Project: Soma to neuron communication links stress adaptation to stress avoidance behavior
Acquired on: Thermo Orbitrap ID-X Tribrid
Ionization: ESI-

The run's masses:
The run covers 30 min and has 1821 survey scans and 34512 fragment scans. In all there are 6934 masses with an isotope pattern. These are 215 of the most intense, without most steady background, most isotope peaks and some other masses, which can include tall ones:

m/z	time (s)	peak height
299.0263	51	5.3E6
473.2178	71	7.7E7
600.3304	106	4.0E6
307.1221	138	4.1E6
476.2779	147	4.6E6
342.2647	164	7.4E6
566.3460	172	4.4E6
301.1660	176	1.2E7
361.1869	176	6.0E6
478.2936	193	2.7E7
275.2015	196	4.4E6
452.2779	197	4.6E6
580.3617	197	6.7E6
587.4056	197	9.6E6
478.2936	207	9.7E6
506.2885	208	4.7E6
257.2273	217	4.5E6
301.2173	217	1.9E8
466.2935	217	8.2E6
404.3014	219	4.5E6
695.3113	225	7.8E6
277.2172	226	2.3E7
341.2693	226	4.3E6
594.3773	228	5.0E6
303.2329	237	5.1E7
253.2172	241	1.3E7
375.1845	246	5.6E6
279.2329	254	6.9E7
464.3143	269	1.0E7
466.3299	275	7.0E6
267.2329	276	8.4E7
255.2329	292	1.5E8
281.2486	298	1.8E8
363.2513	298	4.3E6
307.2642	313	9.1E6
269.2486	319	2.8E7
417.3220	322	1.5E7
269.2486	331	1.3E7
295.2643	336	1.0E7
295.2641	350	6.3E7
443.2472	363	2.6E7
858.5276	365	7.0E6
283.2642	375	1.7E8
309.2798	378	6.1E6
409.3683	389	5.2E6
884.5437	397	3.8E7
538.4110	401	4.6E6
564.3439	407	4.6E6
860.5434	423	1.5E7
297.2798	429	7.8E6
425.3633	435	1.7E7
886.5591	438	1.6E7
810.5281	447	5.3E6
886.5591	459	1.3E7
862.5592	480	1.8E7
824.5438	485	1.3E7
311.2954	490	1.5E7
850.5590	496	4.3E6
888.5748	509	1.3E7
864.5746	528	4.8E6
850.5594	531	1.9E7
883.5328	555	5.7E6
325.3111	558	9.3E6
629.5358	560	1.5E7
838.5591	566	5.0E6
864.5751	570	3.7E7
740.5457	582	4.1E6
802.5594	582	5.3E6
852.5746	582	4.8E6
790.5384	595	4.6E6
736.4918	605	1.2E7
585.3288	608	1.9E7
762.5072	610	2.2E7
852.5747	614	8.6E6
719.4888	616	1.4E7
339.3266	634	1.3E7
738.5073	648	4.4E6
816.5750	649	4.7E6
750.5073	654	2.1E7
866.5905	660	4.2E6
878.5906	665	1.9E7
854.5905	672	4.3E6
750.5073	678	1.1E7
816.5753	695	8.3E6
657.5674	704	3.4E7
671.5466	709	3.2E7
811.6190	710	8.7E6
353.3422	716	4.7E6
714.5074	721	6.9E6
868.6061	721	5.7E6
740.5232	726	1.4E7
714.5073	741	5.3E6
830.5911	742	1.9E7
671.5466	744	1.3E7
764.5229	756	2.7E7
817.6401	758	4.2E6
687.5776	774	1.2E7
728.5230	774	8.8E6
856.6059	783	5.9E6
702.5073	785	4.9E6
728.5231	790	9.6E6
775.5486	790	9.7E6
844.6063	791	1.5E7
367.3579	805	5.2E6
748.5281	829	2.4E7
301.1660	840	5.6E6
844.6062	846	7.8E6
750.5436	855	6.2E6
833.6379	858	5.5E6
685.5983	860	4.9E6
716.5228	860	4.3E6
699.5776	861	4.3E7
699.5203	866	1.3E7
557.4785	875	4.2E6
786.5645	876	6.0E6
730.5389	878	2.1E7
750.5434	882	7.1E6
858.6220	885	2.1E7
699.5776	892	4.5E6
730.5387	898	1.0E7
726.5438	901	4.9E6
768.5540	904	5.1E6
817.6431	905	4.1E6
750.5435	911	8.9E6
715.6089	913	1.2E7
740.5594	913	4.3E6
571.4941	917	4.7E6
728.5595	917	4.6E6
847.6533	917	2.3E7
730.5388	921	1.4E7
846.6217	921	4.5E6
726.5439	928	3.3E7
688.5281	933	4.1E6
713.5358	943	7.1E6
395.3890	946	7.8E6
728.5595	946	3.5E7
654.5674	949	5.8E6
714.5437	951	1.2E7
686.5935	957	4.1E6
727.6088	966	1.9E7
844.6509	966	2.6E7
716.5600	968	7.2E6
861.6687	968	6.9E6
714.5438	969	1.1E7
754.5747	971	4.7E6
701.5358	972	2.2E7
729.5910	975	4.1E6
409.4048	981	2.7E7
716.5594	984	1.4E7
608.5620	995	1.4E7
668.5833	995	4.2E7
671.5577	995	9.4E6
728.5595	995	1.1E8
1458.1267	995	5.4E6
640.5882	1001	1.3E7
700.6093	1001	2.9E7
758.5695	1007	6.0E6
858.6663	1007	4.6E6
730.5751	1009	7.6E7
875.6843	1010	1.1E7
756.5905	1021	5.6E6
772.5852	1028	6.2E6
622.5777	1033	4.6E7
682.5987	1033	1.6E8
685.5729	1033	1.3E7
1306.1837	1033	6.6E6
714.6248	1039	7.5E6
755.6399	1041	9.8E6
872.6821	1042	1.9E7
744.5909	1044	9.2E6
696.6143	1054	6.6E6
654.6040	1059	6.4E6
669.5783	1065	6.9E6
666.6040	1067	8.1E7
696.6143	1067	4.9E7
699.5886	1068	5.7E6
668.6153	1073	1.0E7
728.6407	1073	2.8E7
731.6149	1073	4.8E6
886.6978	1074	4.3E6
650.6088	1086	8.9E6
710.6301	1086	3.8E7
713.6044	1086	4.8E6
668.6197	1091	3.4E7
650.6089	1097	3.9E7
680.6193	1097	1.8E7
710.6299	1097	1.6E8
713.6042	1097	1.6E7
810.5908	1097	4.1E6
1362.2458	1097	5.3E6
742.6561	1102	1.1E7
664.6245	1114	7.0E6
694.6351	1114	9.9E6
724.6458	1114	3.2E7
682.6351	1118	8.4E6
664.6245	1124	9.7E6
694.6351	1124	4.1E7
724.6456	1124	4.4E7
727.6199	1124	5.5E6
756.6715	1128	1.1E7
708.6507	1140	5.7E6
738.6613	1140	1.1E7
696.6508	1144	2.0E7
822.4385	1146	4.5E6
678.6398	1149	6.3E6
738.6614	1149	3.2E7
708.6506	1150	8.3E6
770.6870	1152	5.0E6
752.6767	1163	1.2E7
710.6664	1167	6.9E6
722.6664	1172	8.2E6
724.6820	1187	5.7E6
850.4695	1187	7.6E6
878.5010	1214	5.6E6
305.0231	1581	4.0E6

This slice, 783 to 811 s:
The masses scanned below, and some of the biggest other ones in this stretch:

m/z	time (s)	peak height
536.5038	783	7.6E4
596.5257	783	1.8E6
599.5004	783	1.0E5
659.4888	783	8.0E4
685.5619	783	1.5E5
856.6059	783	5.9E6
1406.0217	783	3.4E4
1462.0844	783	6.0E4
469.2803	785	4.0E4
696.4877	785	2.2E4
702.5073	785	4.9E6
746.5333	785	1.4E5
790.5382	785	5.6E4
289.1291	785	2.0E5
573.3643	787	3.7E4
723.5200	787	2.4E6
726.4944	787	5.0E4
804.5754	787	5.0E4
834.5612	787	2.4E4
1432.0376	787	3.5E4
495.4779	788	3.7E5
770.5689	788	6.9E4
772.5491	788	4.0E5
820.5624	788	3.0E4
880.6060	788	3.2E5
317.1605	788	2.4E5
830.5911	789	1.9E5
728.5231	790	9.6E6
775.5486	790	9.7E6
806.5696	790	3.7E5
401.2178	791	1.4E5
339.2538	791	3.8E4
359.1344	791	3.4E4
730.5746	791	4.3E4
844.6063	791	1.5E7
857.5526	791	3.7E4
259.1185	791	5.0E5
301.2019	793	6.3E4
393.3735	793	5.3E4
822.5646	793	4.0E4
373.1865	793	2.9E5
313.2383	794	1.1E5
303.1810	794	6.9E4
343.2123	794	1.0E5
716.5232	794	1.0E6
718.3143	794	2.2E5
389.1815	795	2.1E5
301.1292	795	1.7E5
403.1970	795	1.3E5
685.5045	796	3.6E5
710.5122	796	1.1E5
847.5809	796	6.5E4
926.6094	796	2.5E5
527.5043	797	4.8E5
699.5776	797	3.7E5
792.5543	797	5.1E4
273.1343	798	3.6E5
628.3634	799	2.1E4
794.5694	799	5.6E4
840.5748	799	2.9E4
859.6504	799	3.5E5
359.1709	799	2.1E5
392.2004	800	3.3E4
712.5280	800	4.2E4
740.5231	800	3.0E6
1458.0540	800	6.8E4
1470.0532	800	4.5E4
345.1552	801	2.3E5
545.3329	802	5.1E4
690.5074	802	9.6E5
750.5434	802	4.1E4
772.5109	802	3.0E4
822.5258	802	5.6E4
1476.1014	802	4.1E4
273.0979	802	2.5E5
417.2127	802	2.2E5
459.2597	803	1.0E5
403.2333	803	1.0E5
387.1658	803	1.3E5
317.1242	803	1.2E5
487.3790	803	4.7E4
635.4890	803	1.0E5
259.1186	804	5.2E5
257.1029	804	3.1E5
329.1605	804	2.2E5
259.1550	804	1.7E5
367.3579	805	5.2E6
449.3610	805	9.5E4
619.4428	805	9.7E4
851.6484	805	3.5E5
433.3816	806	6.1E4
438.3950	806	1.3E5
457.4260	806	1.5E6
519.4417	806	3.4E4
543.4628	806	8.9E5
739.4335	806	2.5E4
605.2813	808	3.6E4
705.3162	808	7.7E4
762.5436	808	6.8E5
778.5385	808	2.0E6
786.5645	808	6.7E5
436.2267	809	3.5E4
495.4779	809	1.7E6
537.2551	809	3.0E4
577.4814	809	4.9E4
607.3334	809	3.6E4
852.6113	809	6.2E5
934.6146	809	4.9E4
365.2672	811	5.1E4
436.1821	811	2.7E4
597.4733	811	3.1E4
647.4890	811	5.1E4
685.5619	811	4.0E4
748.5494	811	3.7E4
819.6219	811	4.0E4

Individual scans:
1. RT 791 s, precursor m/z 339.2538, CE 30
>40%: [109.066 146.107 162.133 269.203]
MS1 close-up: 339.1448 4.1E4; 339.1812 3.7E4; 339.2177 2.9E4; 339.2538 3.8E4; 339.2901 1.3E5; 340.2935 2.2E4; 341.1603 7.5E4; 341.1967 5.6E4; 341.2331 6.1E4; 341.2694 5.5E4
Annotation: Ion formula C20H35O4-; adduct and structure open. The spectrum may be mixed.

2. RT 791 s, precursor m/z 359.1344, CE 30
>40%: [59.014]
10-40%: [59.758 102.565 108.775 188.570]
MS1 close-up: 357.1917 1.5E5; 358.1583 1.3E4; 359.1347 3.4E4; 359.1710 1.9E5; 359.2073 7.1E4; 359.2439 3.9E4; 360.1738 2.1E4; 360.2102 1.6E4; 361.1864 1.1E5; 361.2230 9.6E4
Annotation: Best ion formula, uncertain: C16H23O9-. Another ion of the same compound would help confirm this. The spectrum may be mixed.
Annotated peaks: m/z 59.014 C2H3O2-

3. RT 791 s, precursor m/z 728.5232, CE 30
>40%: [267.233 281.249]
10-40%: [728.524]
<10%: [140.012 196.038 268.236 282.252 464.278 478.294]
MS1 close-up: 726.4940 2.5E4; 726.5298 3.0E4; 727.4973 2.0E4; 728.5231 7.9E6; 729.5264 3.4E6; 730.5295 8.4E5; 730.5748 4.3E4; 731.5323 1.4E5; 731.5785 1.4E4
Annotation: The fragments point to phosphatidylethanolamine: PE 17:1_18:1, C40H76NO8P, [M-H]-.
Annotated peaks: m/z 140.012 C2H7NO4P- | m/z 267.233 C17H31O2- | m/z 281.249 C18H33O2- | m/z 728.524 C40H75NO8P- precursor

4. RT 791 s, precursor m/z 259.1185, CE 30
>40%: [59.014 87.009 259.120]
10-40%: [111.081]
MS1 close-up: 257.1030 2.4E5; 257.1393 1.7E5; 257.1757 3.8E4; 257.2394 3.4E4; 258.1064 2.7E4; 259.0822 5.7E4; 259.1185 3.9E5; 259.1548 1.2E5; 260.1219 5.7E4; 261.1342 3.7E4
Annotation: Ion formula C12H19O6-; adduct and structure open.
Annotated peaks: m/z 59.014 C2H3O2- | m/z 87.009 C3H3O3- | m/z 111.081 C7H11O- | m/z 259.120 C12H19O6- precursor

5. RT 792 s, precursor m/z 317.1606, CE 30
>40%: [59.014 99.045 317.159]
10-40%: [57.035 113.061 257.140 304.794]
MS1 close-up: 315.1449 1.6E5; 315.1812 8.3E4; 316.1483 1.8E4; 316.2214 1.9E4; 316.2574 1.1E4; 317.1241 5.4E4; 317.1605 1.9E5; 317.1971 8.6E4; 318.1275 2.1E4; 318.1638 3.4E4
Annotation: Ion formula C15H25O7-; adduct and structure open.
Annotated peaks: m/z 57.035 C3H5O- | m/z 59.014 C2H3O2- | m/z 99.045 C5H7O2- | m/z 113.061 C6H9O2- | m/z 257.140 C13H21O5- (loss of C2H4O2) | m/z 317.159 C15H25O7- precursor

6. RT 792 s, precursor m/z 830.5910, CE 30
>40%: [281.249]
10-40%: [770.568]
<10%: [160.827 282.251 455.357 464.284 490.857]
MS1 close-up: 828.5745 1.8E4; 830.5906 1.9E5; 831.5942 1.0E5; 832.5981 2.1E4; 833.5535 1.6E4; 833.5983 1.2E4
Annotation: [M+HCOO]- of PC 18:1_18:1, C44H84NO8P (rule-based lipid annotation). Double-bond positions are not determined.
Annotated peaks: m/z 281.249 C18H33O2- | m/z 770.568 C43H81NO8P- (loss of C2H4O2)

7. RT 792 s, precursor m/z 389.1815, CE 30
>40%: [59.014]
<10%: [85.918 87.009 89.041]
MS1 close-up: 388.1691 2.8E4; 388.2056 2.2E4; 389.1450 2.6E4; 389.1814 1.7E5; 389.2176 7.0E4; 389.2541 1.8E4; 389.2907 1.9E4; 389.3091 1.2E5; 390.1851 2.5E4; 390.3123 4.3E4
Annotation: Ion formula C18H29O9-; adduct and structure open.
Annotated peaks: m/z 59.014 C2H3O2- | m/z 87.009 C3H3O3-

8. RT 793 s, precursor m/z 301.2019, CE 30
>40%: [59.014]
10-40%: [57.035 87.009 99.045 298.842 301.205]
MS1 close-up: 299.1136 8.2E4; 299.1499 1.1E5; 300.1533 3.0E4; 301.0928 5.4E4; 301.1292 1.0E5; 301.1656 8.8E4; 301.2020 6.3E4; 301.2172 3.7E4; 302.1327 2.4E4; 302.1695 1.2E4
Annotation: Ion formula C16H29O5-; adduct and structure open.
Annotated peaks: m/z 57.035 C3H5O- | m/z 59.014 C2H3O2- | m/z 87.009 C3H3O3- | m/z 99.045 C5H7O2- | m/z 301.205 C16H29O5- precursor

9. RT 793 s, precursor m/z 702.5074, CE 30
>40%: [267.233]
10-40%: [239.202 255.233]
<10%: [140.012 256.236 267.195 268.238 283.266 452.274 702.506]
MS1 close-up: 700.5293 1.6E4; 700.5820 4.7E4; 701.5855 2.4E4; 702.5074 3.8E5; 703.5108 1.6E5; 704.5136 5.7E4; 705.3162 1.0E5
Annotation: Lipid: PE 16:0_17:1 (C38H74NO8P, [M-H]-).
Annotated peaks: m/z 140.012 C2H7NO4P- | m/z 239.202 C15H27O2- | m/z 255.233 C16H31O2- | m/z 267.233 C17H31O2- | m/z 702.506 C38H73NO8P- precursor

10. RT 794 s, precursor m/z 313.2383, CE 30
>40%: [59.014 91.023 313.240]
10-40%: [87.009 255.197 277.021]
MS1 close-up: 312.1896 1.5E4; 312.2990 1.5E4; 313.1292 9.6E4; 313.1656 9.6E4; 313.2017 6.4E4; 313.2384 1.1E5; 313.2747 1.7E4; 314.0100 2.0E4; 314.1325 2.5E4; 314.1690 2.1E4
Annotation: Ion formula C18H33O4-; adduct and structure open.
Annotated peaks: m/z 59.014 C2H3O2- | m/z 87.009 C3H3O3- | m/z 255.197 C15H27O3- (loss of C3H6O) | m/z 313.240 C18H33O4- precursor

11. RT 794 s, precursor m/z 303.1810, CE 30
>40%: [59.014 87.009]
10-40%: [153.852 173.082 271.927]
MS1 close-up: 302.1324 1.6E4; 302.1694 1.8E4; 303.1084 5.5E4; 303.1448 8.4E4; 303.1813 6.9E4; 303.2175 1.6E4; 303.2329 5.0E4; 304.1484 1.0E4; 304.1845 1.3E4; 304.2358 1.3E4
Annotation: Ion formula C15H27O6-; adduct and structure open.
Annotated peaks: m/z 59.014 C2H3O2- | m/z 87.009 C3H3O3- | m/z 173.082 C8H13O4-

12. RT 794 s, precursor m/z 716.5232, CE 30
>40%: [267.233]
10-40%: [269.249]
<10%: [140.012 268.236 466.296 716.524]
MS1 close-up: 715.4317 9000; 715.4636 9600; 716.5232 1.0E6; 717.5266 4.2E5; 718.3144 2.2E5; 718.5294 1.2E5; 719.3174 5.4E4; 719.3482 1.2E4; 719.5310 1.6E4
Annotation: [M-H]- of PE 17:0_17:1, C39H76NO8P (rule-based lipid annotation). Double-bond positions are not determined.
Annotated peaks: m/z 267.233 C17H31O2- | m/z 269.249 C17H33O2- | m/z 716.524 C39H75NO8P- precursor

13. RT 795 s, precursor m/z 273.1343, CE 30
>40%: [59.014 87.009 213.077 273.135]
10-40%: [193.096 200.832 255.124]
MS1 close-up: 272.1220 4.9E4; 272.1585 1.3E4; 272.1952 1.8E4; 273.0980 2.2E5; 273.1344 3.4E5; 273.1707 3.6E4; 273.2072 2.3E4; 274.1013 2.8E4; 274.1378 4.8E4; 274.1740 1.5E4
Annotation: Ion formula C13H21O6-; adduct and structure open.
Annotated peaks: m/z 59.014 C2H3O2- | m/z 87.009 C3H3O3- | m/z 213.077 C10H13O5- (loss of C3H8O) | m/z 255.124 C13H19O5- (loss of H2O) | m/z 273.135 C13H21O6- precursor

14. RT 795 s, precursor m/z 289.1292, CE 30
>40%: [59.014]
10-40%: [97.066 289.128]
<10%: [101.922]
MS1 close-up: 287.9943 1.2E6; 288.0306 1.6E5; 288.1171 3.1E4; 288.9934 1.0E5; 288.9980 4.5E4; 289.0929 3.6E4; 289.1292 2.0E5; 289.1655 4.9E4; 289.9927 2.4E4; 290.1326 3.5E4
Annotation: Ion formula C13H21O7-; adduct and structure open.
Annotated peaks: m/z 59.014 C2H3O2- | m/z 97.066 C6H9O- | m/z 289.128 C13H21O7- precursor

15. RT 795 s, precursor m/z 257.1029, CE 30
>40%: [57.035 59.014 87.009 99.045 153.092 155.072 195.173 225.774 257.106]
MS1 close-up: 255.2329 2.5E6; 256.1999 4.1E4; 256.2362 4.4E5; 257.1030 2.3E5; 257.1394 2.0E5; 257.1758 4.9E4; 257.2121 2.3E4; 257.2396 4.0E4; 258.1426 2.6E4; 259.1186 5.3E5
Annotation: Best ion formula, uncertain: C12H17O6-. The spectrum may be mixed.
Annotated peaks: m/z 57.035 C3H5O- | m/z 59.014 C2H3O2- | m/z 87.009 C3H3O3- | m/z 99.045 C5H7O2- | m/z 153.092 C9H13O2- | m/z 155.072 C8H11O3- | m/z 257.106 C12H17O6- precursor

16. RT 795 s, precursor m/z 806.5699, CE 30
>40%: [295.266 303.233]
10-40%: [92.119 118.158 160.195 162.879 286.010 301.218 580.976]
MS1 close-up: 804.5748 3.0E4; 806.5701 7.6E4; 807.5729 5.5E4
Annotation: Best ion formula, uncertain: C46H81NO8P-.

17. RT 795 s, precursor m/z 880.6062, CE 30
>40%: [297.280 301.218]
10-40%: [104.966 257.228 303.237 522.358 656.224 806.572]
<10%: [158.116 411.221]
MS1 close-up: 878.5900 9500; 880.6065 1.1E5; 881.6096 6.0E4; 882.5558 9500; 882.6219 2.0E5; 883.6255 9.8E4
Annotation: [M+CH3COO]- of PC 19:0_20:5, C47H84NO8P (rule-based lipid annotation).
Annotated peaks: m/z 257.228 C19H29- | m/z 297.280 C19H37O2- | m/z 301.218 C20H29O2- | m/z 806.572 C46H81NO8P- (loss of C3H6O2)

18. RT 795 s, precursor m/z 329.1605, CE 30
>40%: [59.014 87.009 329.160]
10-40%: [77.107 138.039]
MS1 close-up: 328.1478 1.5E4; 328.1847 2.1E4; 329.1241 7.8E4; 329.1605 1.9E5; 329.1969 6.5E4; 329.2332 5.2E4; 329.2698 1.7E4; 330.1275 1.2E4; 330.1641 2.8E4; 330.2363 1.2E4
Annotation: Best ion formula, uncertain: C16H25O7-. The spectrum may be mixed.
Annotated peaks: m/z 59.014 C2H3O2- | m/z 87.009 C3H3O3- | m/z 329.160 C16H25O7- precursor

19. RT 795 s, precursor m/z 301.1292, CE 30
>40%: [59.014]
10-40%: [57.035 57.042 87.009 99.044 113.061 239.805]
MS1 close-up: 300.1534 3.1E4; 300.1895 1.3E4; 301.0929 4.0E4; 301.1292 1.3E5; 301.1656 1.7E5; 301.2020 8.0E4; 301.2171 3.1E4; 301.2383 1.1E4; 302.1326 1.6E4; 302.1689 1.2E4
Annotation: Ion formula C14H21O7-; adduct and structure open.
Annotated peaks: m/z 57.035 C3H5O- | m/z 59.014 C2H3O2- | m/z 87.009 C3H3O3- | m/z 113.061 C6H9O2-

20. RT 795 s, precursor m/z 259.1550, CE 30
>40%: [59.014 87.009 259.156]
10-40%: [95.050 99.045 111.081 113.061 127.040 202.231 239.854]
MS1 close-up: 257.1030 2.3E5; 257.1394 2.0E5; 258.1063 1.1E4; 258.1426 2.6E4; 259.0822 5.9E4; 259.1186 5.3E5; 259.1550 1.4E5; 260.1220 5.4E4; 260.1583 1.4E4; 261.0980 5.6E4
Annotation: Ion formula C13H23O5-; adduct and structure open.
Annotated peaks: m/z 59.014 C2H3O2- | m/z 87.009 C3H3O3- | m/z 95.050 C6H7O- | m/z 99.045 C5H7O2- | m/z 111.081 C7H11O- | m/z 113.061 C6H9O2- | m/z 127.040 C6H7O3- | m/z 259.156 C13H23O5- precursor

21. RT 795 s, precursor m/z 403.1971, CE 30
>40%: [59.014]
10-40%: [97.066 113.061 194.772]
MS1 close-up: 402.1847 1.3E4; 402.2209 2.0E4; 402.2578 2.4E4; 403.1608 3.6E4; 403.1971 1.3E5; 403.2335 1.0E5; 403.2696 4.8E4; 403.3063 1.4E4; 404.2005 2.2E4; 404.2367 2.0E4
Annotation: Ion formula C19H31O9-; adduct and structure open.
Annotated peaks: m/z 59.014 C2H3O2- | m/z 97.066 C6H9O- | m/z 113.061 C6H9O2-

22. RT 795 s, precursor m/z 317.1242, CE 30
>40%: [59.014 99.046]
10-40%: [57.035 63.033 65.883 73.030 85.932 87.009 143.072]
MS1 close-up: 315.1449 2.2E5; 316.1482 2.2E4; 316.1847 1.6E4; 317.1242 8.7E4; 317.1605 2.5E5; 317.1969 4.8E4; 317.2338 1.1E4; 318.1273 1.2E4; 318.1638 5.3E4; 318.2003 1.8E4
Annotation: Ion formula C14H21O8-; adduct and structure open.
Annotated peaks: m/z 57.035 C3H5O- | m/z 59.014 C2H3O2- | m/z 73.030 C3H5O2- | m/z 87.009 C3H3O3- | m/z 99.046 C5H7O2- | m/z 143.072 C7H11O3-

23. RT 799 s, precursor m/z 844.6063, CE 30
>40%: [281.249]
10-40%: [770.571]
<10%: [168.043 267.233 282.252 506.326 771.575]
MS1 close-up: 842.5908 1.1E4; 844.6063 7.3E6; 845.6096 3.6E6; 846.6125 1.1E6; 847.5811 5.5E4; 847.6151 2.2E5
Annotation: The fragments point to phosphatidylcholine: PC 18:1_18:1, C44H84NO8P, [M+CH3COO]-. Double-bond positions are not determined.
Annotated peaks: m/z 281.249 C18H33O2- | m/z 506.326 C25H49NO7P- | m/z 770.571 C43H81NO8P- (loss of C3H6O2)

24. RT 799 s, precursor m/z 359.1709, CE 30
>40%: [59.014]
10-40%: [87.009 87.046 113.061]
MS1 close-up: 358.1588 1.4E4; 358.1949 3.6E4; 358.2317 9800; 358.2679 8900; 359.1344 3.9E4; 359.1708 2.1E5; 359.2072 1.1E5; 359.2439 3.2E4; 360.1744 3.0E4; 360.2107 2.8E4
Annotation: Ion formula C17H27O8-; adduct and structure open.
Annotated peaks: m/z 59.014 C2H3O2- | m/z 87.009 C3H3O3- | m/z 87.046 C4H7O2- | m/z 113.061 C6H9O2-

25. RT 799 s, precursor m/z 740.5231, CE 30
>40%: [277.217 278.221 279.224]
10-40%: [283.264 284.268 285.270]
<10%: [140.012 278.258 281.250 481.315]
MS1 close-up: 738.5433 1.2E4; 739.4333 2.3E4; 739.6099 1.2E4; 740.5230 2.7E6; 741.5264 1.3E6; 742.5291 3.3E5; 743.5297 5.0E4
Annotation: Level 3: PE 18:0_18:3 | C41H76NO8P | [M-H]-. Double-bond positions are not determined.
Annotated peaks: m/z 140.012 C2H7NO4P- | m/z 277.217 C18H29O2- | m/z 283.264 C18H35O2-

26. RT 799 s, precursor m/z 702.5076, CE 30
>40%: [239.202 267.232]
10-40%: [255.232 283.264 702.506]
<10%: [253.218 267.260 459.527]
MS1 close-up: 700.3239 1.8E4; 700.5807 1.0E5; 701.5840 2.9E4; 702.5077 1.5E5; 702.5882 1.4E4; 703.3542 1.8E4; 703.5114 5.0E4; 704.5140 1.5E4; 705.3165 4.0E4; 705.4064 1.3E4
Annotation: C38H73NO8P-; most likely C38H74NO8P as [M-H]-. No structure assigned. Class: Glycerophospholipids.
Annotated peaks: m/z 239.202 C15H27O2- | m/z 253.218 C16H29O2- | m/z 255.232 C16H31O2- | m/z 283.264 C18H35O2- | m/z 702.506 C38H73NO8P- precursor

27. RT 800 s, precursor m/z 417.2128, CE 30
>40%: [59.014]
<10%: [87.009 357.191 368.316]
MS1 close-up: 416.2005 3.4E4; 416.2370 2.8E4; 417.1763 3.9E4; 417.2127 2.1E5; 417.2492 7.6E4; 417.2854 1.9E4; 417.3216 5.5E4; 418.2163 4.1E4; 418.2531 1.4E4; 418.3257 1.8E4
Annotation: Ion formula C20H33O9-; adduct and structure open.
Annotated peaks: m/z 59.014 C2H3O2- | m/z 87.009 C3H3O3- | m/z 357.191 C18H29O7- (loss of C2H4O2)

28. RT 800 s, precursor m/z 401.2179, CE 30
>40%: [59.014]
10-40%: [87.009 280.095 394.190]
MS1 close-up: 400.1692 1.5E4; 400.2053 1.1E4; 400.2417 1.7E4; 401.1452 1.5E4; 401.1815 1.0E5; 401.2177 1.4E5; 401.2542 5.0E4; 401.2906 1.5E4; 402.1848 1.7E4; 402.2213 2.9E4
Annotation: Ion formula C20H33O8-; adduct and structure open.
Annotated peaks: m/z 59.014 C2H3O2- | m/z 87.009 C3H3O3-

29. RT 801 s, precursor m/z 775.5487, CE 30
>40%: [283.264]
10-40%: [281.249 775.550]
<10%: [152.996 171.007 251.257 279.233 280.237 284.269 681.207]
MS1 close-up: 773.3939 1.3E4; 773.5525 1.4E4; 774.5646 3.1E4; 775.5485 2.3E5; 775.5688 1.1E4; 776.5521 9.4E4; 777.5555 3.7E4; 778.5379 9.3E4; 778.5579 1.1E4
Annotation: The fragments point to phosphatidylglycerol (or its isomer BMP): PG 18:0_18:1, C42H81O10P, [M-H]-.
Annotated peaks: m/z 152.996 C3H6O5P- | m/z 171.007 C3H8O6P- | m/z 279.233 C18H31O2- | m/z 281.249 C18H33O2- | m/z 283.264 C18H35O2- | m/z 775.550 C42H80O10P- precursor

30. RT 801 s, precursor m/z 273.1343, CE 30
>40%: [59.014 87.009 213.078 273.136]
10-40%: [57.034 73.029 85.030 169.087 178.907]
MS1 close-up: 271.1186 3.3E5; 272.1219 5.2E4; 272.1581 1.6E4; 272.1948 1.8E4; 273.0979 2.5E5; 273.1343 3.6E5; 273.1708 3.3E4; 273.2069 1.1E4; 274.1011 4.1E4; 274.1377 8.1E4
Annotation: Ion formula C13H21O6-; adduct and structure open.
Annotated peaks: m/z 57.034 C3H5O- | m/z 59.014 C2H3O2- | m/z 73.029 C3H5O2- | m/z 85.030 C4H5O2- | m/z 87.009 C3H3O3- | m/z 169.087 C9H13O3- | m/z 273.136 C13H21O6- precursor

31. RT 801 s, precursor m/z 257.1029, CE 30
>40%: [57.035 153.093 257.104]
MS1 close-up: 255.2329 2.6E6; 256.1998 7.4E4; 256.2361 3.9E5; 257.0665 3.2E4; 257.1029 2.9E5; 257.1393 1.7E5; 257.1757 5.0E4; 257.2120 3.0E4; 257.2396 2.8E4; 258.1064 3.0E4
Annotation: Ion formula C12H17O6-; adduct and structure open.
Annotated peaks: m/z 57.035 C3H5O- | m/z 257.104 C12H17O6- precursor

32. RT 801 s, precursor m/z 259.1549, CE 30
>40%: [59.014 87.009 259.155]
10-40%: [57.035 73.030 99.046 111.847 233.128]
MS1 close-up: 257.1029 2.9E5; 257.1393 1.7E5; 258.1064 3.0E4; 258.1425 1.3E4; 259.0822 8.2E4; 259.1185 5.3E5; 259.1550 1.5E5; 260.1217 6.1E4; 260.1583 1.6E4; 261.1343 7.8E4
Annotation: Ion formula C13H23O5-; adduct and structure open.
Annotated peaks: m/z 57.035 C3H5O- | m/z 59.014 C2H3O2- | m/z 73.030 C3H5O2- | m/z 87.009 C3H3O3- | m/z 99.046 C5H7O2- | m/z 259.155 C13H23O5- precursor

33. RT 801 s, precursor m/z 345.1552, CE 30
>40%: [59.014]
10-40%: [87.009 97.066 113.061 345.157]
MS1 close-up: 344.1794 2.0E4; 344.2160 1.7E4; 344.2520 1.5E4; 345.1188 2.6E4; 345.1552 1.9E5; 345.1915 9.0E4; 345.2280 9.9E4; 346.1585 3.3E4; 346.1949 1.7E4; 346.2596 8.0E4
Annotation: Ion formula C16H25O8-; adduct and structure open.
Annotated peaks: m/z 59.014 C2H3O2- | m/z 87.009 C3H3O3- | m/z 97.066 C6H9O- | m/z 113.061 C6H9O2- | m/z 345.157 C16H25O8- precursor

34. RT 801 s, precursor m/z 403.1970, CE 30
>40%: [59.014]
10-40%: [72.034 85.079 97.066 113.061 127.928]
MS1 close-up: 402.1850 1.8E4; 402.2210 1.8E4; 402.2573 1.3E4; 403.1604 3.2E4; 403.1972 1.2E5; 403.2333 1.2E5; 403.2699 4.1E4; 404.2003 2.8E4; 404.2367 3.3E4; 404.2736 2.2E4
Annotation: Ion formula C19H31O9-; adduct and structure open.
Annotated peaks: m/z 59.014 C2H3O2- | m/z 97.066 C6H9O- | m/z 113.061 C6H9O2-

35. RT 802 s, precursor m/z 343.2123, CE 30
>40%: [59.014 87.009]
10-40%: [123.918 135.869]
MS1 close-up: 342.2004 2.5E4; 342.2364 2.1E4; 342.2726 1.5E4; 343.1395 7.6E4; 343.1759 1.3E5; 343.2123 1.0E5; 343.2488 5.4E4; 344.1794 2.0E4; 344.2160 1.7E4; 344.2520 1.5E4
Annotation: Ion formula C18H31O6-; adduct and structure open.
Annotated peaks: m/z 59.014 C2H3O2- | m/z 87.009 C3H3O3-

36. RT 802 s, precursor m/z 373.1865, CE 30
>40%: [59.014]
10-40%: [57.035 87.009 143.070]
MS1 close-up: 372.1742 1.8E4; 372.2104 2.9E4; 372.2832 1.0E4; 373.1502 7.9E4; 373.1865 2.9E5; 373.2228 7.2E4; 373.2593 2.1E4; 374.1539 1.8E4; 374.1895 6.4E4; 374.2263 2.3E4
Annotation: Ion formula C18H29O8-; adduct and structure open.
Annotated peaks: m/z 57.035 C3H5O- | m/z 59.014 C2H3O2- | m/z 87.009 C3H3O3-

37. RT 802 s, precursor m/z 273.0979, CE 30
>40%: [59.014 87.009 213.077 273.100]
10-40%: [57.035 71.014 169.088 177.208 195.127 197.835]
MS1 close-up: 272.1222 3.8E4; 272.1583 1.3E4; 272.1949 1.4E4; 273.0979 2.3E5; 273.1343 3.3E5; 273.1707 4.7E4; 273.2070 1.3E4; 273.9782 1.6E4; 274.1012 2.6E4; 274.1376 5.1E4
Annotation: Ion formula C12H17O7-; adduct and structure open.
Annotated peaks: m/z 57.035 C3H5O- | m/z 59.014 C2H3O2- | m/z 71.014 C3H3O2- | m/z 87.009 C3H3O3- | m/z 213.077 C10H13O5- (loss of C2H4O2) | m/z 273.100 C12H17O7- precursor

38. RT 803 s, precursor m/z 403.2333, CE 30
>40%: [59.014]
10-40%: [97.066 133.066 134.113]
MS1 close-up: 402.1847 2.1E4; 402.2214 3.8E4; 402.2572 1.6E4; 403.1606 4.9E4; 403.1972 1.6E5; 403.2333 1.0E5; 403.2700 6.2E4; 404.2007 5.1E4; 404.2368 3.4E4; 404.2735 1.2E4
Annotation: Ion formula C20H35O8-; adduct and structure open.
Annotated peaks: m/z 59.014 C2H3O2- | m/z 97.066 C6H9O- | m/z 133.066 C9H9O-

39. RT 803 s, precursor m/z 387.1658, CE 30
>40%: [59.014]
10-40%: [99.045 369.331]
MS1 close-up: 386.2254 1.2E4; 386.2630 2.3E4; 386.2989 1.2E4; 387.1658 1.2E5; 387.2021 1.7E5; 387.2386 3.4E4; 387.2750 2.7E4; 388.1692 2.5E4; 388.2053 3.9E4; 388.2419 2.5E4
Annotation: Ion formula C18H27O9-; adduct and structure open.
Annotated peaks: m/z 59.014 C2H3O2- | m/z 99.045 C5H7O2-

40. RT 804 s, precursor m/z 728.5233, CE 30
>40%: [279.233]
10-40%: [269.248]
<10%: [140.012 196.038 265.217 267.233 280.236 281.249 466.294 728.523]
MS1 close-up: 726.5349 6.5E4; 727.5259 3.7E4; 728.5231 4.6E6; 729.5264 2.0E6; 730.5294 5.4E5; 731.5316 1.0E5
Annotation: [M-H]- of PE 17:0_18:2, C40H76NO8P (rule-based lipid annotation). Chain lengths come from the fragments; sn-positions and double-bond positions are open.
Annotated peaks: m/z 267.233 C17H31O2- | m/z 269.248 C17H33O2- | m/z 279.233 C18H31O2- | m/z 281.249 C18H33O2- | m/z 466.294 C22H45NO7P- | m/z 728.523 C40H75NO8P- precursor

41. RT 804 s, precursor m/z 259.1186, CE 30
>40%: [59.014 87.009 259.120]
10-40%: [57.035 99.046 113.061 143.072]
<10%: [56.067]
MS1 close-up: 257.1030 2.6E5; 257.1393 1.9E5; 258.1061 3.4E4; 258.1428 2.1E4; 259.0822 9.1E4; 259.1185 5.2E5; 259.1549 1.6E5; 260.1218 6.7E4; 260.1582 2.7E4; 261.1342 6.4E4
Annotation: Ion formula C12H19O6-; adduct and structure open.
Annotated peaks: m/z 57.035 C3H5O- | m/z 59.014 C2H3O2- | m/z 87.009 C3H3O3- | m/z 99.046 C5H7O2- | m/z 113.061 C6H9O2- | m/z 143.072 C7H11O3- | m/z 259.120 C12H19O6- precursor

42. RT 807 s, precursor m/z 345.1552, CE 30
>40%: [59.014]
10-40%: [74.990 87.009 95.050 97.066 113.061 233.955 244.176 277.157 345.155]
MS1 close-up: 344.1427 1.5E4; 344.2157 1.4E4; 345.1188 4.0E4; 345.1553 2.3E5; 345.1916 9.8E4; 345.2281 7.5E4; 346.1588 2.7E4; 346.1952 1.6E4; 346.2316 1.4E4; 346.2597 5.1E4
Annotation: Best ion formula, uncertain: C16H25O8-.
Annotated peaks: m/z 59.014 C2H3O2- | m/z 87.009 C3H3O3- | m/z 95.050 C6H7O- | m/z 97.066 C6H9O- | m/z 113.061 C6H9O2- | m/z 345.155 C16H25O8- precursor

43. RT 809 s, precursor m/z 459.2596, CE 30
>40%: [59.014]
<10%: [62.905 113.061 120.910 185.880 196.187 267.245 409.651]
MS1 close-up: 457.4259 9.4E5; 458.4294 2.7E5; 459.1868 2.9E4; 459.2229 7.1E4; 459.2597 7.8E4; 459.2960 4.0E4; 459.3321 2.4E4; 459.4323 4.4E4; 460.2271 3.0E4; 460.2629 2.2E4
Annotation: Best ion formula, uncertain: C23H39O9-. This scan alone may not settle the call. The spectrum may be mixed.
Annotated peaks: m/z 59.014 C2H3O2- | m/z 113.061 C6H9O2-

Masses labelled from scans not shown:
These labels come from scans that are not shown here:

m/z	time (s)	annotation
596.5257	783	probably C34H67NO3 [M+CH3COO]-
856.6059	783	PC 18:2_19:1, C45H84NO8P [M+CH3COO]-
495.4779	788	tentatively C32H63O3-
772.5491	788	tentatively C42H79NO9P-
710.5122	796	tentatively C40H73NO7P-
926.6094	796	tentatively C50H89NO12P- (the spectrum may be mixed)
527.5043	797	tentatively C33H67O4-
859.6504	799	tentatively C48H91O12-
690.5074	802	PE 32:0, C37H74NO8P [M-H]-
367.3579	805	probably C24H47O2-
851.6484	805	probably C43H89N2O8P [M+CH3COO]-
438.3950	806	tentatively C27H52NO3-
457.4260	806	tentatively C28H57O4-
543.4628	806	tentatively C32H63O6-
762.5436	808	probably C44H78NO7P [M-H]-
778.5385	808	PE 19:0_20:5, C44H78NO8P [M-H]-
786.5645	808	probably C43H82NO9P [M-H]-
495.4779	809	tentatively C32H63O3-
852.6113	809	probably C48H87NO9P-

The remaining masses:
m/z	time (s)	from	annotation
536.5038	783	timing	probably [M-H]- of the molecule that gives 596.5257 (C34H67NO3)
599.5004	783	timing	probably [M+NO3]- of the molecule that gives 596.5257 (C34H67NO3)
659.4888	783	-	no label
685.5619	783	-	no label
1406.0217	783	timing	probably [2M-H]- of the molecule that gives 702.5073 (PE 16:0_17:1)
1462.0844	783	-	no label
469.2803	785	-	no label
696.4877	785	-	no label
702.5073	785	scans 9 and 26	PE 16:0_17:1, C38H74NO8P [M-H]-
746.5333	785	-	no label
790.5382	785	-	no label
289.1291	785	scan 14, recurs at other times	C13H21O7- (perhaps background, or a peak's tail)
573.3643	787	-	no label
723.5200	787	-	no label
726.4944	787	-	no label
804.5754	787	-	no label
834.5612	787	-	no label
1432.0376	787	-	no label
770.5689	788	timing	probably an in-source fragment of the molecule that gives 844.6063 (PC 18:1_18:1)
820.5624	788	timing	probably [M+Cl]- of the molecule that gives 844.6063 (PC 18:1_18:1)
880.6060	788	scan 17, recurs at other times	PC 19:0_20:5, C47H84NO8P [M+CH3COO]- (perhaps background, or a peak's tail)
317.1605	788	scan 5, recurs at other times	C15H25O7- (perhaps background, or a peak's tail)
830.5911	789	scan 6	PC 18:1_18:1, C44H84NO8P [M+HCOO]-
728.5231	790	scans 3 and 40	PE 17:1_18:1, C40H76NO8P [M-H]-
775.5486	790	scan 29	PG 18:0_18:1 or its isomer BMP, C42H81O10P [M-H]-
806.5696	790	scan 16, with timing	tentatively C46H81NO8P-, though it may just be [M+Na-2H]- of the molecule that gives 844.6063 (PC 18:1_18:1)
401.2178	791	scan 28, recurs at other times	C20H33O8- (perhaps background, or a peak's tail)
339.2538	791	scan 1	probably C20H35O4- (the spectrum may be mixed)
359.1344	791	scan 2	tentatively C16H23O9- (the spectrum may be mixed)
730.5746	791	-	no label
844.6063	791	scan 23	PC 18:1_18:1, C44H84NO8P [M+CH3COO]-
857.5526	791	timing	probably [M-H+CH3COONa]- of the molecule that gives 775.5486 (PG 18:0_18:1 or its isomer BMP)
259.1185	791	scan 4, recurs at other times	C12H19O6- (perhaps background, or a peak's tail)
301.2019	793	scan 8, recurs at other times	C16H29O5- (perhaps background, or a peak's tail)
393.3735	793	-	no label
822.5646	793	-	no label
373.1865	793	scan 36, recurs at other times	C18H29O8- (perhaps background, or a peak's tail)
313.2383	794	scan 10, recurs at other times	C18H33O4- (perhaps background, or a peak's tail)
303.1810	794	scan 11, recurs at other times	C15H27O6- (perhaps background, or a peak's tail)
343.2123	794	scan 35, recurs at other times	C18H31O6- (perhaps background, or a peak's tail)
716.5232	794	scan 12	PE 17:0_17:1, C39H76NO8P [M-H]-
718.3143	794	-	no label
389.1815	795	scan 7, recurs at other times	C18H29O9- (perhaps background, or a peak's tail)
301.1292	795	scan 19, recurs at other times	C14H21O7- (perhaps background, or a peak's tail)
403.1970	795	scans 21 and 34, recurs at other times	C19H31O9- (perhaps background, or a peak's tail)
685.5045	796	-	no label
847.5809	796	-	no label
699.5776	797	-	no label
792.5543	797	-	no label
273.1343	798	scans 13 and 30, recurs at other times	C13H21O6- (perhaps background, or a peak's tail)
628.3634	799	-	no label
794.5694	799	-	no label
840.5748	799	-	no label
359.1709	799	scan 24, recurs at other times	C17H27O8- (perhaps background, or a peak's tail)
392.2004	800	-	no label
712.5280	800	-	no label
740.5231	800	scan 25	PE 18:0_18:3, C41H76NO8P [M-H]-
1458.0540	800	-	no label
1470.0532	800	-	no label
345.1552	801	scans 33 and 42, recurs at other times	C16H25O8- (perhaps background, or a peak's tail)
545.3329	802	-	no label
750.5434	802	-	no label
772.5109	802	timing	probably [M-H+CH3COONa]- of the molecule that gives 690.5074 (PE 32:0)
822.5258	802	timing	probably [M-H+CH3COONa]- of the molecule that gives 740.5231 (PE 18:0_18:3)
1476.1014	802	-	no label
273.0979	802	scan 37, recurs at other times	C12H17O7- (perhaps background, or a peak's tail)
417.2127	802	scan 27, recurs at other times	C20H33O9- (perhaps background, or a peak's tail)
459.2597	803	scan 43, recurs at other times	tentatively C23H39O9- (the spectrum may be mixed) (perhaps background, or a peak's tail)
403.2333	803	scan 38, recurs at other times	C20H35O8- (perhaps background, or a peak's tail)
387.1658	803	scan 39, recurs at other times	C18H27O9- (perhaps background, or a peak's tail)
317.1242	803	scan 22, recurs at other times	C14H21O8- (perhaps background, or a peak's tail)
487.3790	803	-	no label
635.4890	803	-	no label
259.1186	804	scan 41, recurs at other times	C12H19O6- (perhaps background, or a peak's tail)
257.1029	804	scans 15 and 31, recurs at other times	tentatively C12H17O6- (the spectrum may be mixed) (perhaps background, or a peak's tail)
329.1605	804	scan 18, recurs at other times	tentatively C16H25O7- (the spectrum may be mixed) (perhaps background, or a peak's tail)
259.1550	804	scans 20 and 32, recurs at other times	C13H23O5- (perhaps background, or a peak's tail)
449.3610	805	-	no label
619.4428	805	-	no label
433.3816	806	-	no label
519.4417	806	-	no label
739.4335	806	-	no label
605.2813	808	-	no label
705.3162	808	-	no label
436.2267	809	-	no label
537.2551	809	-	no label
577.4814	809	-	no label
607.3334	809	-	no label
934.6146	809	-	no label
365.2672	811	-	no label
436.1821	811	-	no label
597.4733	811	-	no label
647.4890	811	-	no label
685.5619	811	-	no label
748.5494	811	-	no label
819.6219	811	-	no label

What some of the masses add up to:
- At 783 s, 3 masses probably come from one molecule, C34H67NO3: 596.5257 [M+CH3COO]-, 536.5038 [M-H]- and 599.5004 [M+NO3]-.
- At 785 s, 2 masses probably come from one molecule, PE 16:0_17:1 (C38H74NO8P): 702.5073 [M-H]- and 1406.0217 [2M-H]-.
- At 790 s, 2 masses probably come from one molecule, PG 18:0_18:1 or its isomer BMP (C42H81O10P): 775.5486 [M-H]- and 857.5526 [M-H+CH3COONa]-.
- At 791 s, 3 masses probably come from one molecule, PC 18:1_18:1 (C44H84NO8P): 844.6063 [M+CH3COO]-, 820.5624 [M+Cl]- and 770.5689 fragment.
- At 800 s, 2 masses probably come from one molecule, PE 18:0_18:3 (C41H76NO8P): 740.5231 [M-H]- and 822.5258 [M-H+CH3COONa]-.
- At 802 s, 2 masses probably come from one molecule, PE 32:0 (C37H74NO8P): 690.5074 [M-H]- and 772.5109 [M-H+CH3COONa]-.